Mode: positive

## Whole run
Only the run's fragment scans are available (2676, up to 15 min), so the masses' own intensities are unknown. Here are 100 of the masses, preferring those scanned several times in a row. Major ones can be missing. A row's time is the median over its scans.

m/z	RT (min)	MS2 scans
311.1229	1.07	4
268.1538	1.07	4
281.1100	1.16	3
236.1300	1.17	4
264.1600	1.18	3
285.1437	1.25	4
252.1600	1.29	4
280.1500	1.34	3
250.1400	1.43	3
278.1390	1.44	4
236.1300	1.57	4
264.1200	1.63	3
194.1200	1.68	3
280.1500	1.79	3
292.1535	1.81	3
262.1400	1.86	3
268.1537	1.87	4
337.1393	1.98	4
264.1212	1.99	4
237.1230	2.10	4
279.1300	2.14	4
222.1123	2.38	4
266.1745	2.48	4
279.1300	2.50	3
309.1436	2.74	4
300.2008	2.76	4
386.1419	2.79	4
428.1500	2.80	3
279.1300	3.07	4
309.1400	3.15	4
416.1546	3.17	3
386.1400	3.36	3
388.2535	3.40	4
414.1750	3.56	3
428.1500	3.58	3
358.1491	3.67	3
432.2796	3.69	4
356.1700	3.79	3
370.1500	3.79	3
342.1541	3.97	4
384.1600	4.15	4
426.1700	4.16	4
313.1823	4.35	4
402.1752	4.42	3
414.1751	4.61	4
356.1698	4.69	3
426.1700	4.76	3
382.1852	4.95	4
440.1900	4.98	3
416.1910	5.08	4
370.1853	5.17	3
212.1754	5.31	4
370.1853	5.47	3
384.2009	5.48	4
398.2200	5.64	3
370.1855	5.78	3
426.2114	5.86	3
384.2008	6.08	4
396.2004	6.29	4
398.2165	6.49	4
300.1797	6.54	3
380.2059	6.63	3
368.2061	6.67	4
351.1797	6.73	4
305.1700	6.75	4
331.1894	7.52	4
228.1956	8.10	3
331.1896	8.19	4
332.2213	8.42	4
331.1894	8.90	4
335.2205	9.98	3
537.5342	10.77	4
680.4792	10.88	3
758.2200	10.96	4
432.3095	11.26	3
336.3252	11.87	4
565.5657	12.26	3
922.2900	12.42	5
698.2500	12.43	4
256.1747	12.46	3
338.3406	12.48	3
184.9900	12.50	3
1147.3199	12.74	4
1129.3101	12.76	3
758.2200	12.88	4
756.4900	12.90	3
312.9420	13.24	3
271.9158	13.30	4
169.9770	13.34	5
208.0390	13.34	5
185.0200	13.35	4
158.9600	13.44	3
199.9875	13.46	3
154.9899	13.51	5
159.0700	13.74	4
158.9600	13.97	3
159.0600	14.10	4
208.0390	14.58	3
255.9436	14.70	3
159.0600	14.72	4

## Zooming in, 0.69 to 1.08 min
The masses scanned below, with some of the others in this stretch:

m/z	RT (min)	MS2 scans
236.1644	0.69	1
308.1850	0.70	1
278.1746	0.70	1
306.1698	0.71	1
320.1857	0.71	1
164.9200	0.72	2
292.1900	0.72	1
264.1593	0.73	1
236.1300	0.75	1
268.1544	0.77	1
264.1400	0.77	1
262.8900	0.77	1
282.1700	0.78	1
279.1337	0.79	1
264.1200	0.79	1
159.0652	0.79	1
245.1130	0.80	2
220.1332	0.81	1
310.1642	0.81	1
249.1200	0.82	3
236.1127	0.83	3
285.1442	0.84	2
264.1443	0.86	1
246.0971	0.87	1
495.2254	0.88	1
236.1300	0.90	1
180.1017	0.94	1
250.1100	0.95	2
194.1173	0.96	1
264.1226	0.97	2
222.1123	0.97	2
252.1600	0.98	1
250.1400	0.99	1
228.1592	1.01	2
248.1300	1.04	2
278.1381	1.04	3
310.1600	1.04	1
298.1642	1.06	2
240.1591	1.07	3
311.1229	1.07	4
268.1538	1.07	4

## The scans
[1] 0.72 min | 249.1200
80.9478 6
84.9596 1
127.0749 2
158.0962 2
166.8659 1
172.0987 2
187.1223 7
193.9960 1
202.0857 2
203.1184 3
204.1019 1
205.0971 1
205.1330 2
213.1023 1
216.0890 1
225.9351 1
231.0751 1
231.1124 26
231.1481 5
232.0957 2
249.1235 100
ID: C13H17N2O3+; most likely C13H16N2O3 as [M+H]+. No structure assigned. (p = 0.72).
Peak assignments: 249.1235 C13H17N2O3+ (precursor); 232.0957 C13H14NO3+; 231.1124 C13H15N2O2+; 213.1023 C13H13N2O+; 205.1330 C12H17N2O+; 204.1019 C12H14NO2+; 203.1184 C12H15N2O+; 202.0857 C12H12NO2+; 187.1223 C12H15N2+; 158.0962 C11H12N+; 127.0749 C7H11O2+

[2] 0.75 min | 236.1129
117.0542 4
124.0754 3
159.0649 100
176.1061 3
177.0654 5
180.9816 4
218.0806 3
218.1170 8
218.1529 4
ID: Likely triacetin, CC(=O)OCC(COC(C)=O)OC(C)=O (C9H14O6, [M+NH4]+). (p = 0.80).
Ranked candidates for C9H14O6 [M+NH4]+: triacetin, CC(=O)OCC(COC(C)=O)OC(C)=O, p=0.80; 1,1-diacetyloxypropan-2-yl acetate, CC(=O)OC(C)C(OC(C)=O)OC(C)=O, p=0.04; not listed, p=0.16
Peak assignments: 159.0649 C7H11O4+

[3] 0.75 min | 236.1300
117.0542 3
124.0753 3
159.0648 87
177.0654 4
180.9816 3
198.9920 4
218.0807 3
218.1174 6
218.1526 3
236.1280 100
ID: Ion formula probably C13H18NO3+.

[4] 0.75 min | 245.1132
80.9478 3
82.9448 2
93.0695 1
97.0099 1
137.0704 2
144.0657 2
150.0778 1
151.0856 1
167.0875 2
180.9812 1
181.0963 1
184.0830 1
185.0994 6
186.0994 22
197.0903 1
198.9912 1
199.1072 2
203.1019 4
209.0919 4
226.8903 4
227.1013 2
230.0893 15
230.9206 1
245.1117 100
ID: Likely Palythine, COC1=C(NCC(=O)O)CC(O)(CO)CC1=N (C10H16N2O5, [M+H]+). (p = 0.75).
Ranked candidates for C10H16N2O5 [M+H]+: Palythine, COC1=C(NCC(=O)O)CC(O)(CO)CC1=N, p=0.75; not listed, p=0.25
Peak assignments: 245.1117 C10H17N2O5+ (precursor); 230.0893 C9H14N2O5+•; 227.1013 C10H15N2O4+; 209.0919 C10H13N2O3+; 203.1019 C8H15N2O4+; 199.1072 C9H15N2O3+; 181.0963 C9H13N2O2+; 144.0657 C6H10NO3+; 137.0704 C7H9N2O+; 93.0695 C7H9+

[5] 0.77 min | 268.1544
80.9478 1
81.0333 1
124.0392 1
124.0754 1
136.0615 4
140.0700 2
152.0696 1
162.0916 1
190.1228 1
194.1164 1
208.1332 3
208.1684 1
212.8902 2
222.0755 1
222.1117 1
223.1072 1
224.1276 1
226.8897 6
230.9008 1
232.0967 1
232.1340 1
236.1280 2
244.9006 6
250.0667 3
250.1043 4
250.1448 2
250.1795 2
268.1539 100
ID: Ion formula probably C14H22NO4+. A better scan would help confirm this.

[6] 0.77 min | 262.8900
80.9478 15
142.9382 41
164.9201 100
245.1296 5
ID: Likely inorganic or metal-containing ion. A better scan would help confirm this. (p = 0.78)

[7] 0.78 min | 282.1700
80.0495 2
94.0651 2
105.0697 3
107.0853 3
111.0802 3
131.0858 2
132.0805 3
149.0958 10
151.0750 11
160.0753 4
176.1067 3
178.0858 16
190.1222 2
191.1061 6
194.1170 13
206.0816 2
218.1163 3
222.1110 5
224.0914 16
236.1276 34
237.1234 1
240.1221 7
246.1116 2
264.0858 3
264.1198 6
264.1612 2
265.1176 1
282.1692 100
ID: Composition C15H24NO4+; not identified further. (p = 1.00).
Peak assignments: 282.1692 C15H24NO4+ (precursor); 240.1221 C12H18NO4+; 236.1276 C13H18NO3+; 224.0914 C11H14NO4+; 222.1110 C12H16NO3+; 218.1163 C13H16NO2+; 194.1170 C11H16NO2+; 191.1061 C12H15O2+; 190.1222 C12H16NO+; 178.0858 C10H12NO2+; 176.1067 C11H14NO+; 151.0750 C9H11O2+; 149.0958 C10H13O+; 132.0805 C9H10N+; 131.0858 C10H11+; 111.0802 C7H11O+; 107.0853 C8H11+; 105.0697 C8H9+; 94.0651 C6H8N+; 80.0495 C5H6N+

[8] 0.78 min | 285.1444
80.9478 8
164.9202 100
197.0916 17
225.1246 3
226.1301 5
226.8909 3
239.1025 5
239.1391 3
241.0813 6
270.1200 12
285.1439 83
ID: Ion formula probably C13H21N2O5+.

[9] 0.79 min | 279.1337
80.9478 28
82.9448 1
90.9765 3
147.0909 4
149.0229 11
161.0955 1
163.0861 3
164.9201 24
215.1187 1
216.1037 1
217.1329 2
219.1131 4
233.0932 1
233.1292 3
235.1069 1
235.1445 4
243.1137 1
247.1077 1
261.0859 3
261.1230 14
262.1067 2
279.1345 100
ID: Composition C14H19N2O4+; not identified further. A better scan would help confirm this.

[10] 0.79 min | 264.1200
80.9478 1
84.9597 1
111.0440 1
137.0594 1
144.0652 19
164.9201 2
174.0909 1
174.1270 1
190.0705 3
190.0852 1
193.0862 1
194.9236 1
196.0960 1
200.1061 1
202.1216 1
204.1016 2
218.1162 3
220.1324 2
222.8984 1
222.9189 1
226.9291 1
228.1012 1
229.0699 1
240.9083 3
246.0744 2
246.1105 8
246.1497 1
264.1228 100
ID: C14H18NO4+; most likely C14H17NO4 as [M+H]+. No structure assigned. (p = 0.72).
Peak assignments: 264.1228 C14H18NO4+ (precursor); 220.1324 C13H18NO2+; 218.1162 C13H16NO2+; 204.1016 C12H14NO2+; 196.0960 C10H14NO3+; 190.0852 C11H12NO2+; 174.1270 C12H16N+; 144.0652 C6H10NO3+

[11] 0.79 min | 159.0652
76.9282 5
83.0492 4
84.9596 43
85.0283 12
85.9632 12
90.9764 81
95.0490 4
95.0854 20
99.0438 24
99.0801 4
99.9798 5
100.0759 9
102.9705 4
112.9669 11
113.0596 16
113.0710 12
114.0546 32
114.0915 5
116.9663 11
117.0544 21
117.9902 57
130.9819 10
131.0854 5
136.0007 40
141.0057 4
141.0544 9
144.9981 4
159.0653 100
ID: Composition C7H11O4+; not identified further. A better scan would help confirm this. Much of the strong signal is not assigned to this ion.

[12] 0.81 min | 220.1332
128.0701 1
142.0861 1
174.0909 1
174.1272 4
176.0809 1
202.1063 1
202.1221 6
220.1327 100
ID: C13H18NO2+; most likely C13H17NO2 as [M+H]+. No structure assigned. (p = 0.90).
Peak assignments: 220.1327 C13H18NO2+ (precursor); 202.1221 C13H16NO+; 174.1272 C12H16N+; 174.0909 C11H12NO+; 142.0861 C7H12NO2+; 128.0701 C6H10NO2+

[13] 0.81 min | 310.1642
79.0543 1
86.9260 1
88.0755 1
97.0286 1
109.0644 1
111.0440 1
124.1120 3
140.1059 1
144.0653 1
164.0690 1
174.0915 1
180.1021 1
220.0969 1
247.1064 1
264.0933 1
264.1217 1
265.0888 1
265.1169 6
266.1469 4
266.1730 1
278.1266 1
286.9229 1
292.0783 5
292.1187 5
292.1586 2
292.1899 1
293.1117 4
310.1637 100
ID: Composition C16H24NO5+; not identified further. A better scan would help confirm this.

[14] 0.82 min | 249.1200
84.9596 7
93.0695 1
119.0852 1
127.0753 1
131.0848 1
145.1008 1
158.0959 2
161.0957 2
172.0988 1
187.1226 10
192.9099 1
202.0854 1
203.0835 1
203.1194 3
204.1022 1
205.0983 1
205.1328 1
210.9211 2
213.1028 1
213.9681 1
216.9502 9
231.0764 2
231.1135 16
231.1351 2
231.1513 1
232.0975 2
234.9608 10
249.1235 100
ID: Ion formula probably C13H17N2O3+.

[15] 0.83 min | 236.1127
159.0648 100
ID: Likely triacetin, CC(=O)OCC(COC(C)=O)OC(C)=O (C9H14O6, [M+NH4]+). (p = 0.81).
Ranked candidates for C9H14O6 [M+NH4]+: triacetin, CC(=O)OCC(COC(C)=O)OC(C)=O, p=0.81; 1,1-diacetyloxypropan-2-yl acetate, CC(=O)OC(C)C(OC(C)=O)OC(C)=O, p=0.04; not listed, p=0.15
Peak assignments: 159.0648 C7H11O4+

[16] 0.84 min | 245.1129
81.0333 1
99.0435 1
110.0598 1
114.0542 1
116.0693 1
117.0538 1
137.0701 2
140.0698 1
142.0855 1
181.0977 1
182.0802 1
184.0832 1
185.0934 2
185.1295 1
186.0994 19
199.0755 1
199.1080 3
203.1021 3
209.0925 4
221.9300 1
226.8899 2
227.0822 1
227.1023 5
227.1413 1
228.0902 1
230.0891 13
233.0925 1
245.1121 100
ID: Likely palythine, COC1C(=N)CC(O)(CO)CC1=NCC(=O)O (C10H16N2O5, [M+H]+). (p = 0.81). Likely class: Carboxylic acids and derivatives.
Ranked candidates for C10H16N2O5 [M+H]+: palythine, COC1C(=N)CC(O)(CO)CC1=NCC(=O)O, p=0.81; not listed, p=0.19
Peak assignments: 245.1121 C10H17N2O5+ (precursor); 230.0891 C9H14N2O5+•; 227.1023 C10H15N2O4+; 209.0925 C10H13N2O3+; 203.1021 C8H15N2O4+; 199.1080 C9H15N2O3+; 181.0977 C9H13N2O2+; 140.0698 C7H10NO2+; 137.0701 C7H9N2O+; 117.0538 C5H9O3+; 81.0333 C5H5O+

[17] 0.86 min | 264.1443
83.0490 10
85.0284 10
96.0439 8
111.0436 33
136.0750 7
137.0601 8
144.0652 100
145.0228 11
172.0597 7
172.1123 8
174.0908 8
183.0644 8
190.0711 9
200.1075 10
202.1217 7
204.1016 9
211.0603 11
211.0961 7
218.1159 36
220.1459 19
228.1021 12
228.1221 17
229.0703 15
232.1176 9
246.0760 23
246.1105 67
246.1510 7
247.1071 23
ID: Losses from the precursor: 2 H2O to 228.1221. Small ions: 144.0652 C6H10NO3+, 85.0284 C4H5O2+, 83.0490 C5H7O+.

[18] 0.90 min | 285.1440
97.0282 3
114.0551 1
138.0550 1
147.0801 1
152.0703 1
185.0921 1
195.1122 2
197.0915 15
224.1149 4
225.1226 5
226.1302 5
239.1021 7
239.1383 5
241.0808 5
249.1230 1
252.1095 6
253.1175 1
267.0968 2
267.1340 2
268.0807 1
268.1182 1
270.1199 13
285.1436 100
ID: Likely Palythene, CC=CNC1=C(OC)C(=NCC(=O)O)CC(O)(CO)C1 (C13H20N2O5, [M+H]+). (p = 0.75).
Ranked candidates for C13H20N2O5 [M+H]+: Palythene, CC=CNC1=C(OC)C(=NCC(=O)O)CC(O)(CO)C1, p=0.75; not listed, p=0.25
Peak assignments: 285.1436 C13H21N2O5+ (precursor); 270.1199 C12H18N2O5+•; 268.1182 C13H18NO5+; 267.1340 C13H19N2O4+; 253.1175 C12H17N2O4+; 252.1095 C12H16N2O4+•; 249.1230 C13H17N2O3+; 241.0808 C10H13N2O5+; 239.1383 C12H19N2O3+; 239.1021 C11H15N2O4+; 226.1302 C11H18N2O3+•; 225.1226 C11H17N2O3+ from *N=C1CC(O)(CO)CC(NC=CC)=C1OC; 224.1149 C11H16N2O3+•; 197.0915 C9H13N2O3+; 195.1122 C10H15N2O2+; 185.0921 C8H13N2O3+; 138.0550 C7H8NO2+; 97.0282 C5H5O2+

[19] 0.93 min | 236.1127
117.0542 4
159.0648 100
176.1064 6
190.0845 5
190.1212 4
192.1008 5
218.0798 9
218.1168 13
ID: Likely triacetin, CC(=O)OCC(COC(C)=O)OC(C)=O (C9H14O6, [M+NH4]+). (p = 0.81).
Ranked candidates for C9H14O6 [M+NH4]+: triacetin, CC(=O)OCC(COC(C)=O)OC(C)=O, p=0.81; 1,1-diacetyloxypropan-2-yl acetate, CC(=O)OC(C)C(OC(C)=O)OC(C)=O, p=0.04; not listed, p=0.15
Peak assignments: 159.0648 C7H11O4+

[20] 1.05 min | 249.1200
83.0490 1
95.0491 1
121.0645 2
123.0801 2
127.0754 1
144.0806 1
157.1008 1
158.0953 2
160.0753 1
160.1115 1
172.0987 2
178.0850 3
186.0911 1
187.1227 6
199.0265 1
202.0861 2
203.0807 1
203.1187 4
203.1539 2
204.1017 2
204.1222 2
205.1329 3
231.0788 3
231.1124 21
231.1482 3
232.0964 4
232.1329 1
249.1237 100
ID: Ion formula probably C13H17N2O3+. (p = 0.85).
Peak assignments: 249.1237 C13H17N2O3+ (precursor); 232.0964 C13H14NO3+; 231.1124 C13H15N2O2+; 205.1329 C12H17N2O+; 204.1017 C12H14NO2+; 203.0807 C11H11N2O2+; 202.0861 C12H12NO2+; 187.1227 C12H15N2+; 186.0911 C12H12NO+; 178.0850 C10H12NO2+; 160.1115 C11H14N+; 160.0753 C10H10NO+; 158.0953 C11H12N+; 157.1008 C12H13+; 144.0806 C10H10N+; 127.0754 C7H11O2+; 123.0801 C8H11O+; 121.0645 C8H9O+; 95.0491 C6H7O+; 83.0490 C5H7O+

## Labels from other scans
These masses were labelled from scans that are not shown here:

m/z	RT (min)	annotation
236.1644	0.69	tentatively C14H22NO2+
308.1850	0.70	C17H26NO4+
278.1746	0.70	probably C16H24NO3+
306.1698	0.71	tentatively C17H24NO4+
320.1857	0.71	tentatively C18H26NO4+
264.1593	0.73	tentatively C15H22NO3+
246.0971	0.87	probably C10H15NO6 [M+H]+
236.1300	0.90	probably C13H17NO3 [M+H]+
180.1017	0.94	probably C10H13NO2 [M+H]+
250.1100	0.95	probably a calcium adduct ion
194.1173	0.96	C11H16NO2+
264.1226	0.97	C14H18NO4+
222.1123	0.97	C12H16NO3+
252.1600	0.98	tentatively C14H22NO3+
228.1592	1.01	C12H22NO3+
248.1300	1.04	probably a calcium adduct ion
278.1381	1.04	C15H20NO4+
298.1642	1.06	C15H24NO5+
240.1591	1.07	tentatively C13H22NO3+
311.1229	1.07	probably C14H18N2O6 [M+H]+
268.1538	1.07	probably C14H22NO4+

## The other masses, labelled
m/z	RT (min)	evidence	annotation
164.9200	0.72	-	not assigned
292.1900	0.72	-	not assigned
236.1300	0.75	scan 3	tentatively C13H18NO3+
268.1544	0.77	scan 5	tentatively C14H22NO4+
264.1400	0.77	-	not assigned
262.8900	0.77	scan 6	probably an inorganic or metal-containing ion
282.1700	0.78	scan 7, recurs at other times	C15H24NO4+ (perhaps background, or a peak's tail)
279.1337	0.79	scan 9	probably C14H19N2O4+
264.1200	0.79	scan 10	probably C14H17NO4 [M+H]+
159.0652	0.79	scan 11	probably C7H11O4+ (the spectrum may be mixed)
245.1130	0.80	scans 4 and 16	likely Palythine, C10H16N2O5 [M+H]+
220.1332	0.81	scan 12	probably C13H17NO2 [M+H]+
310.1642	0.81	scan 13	probably C16H24NO5+
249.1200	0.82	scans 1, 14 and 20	probably C13H16N2O3 [M+H]+
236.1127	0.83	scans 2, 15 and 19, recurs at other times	likely triacetin, C9H14O6 [M+NH4]+ (perhaps background, or a peak's tail)
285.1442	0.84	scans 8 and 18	likely Palythene, C13H20N2O5 [M+H]+
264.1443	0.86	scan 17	not assigned
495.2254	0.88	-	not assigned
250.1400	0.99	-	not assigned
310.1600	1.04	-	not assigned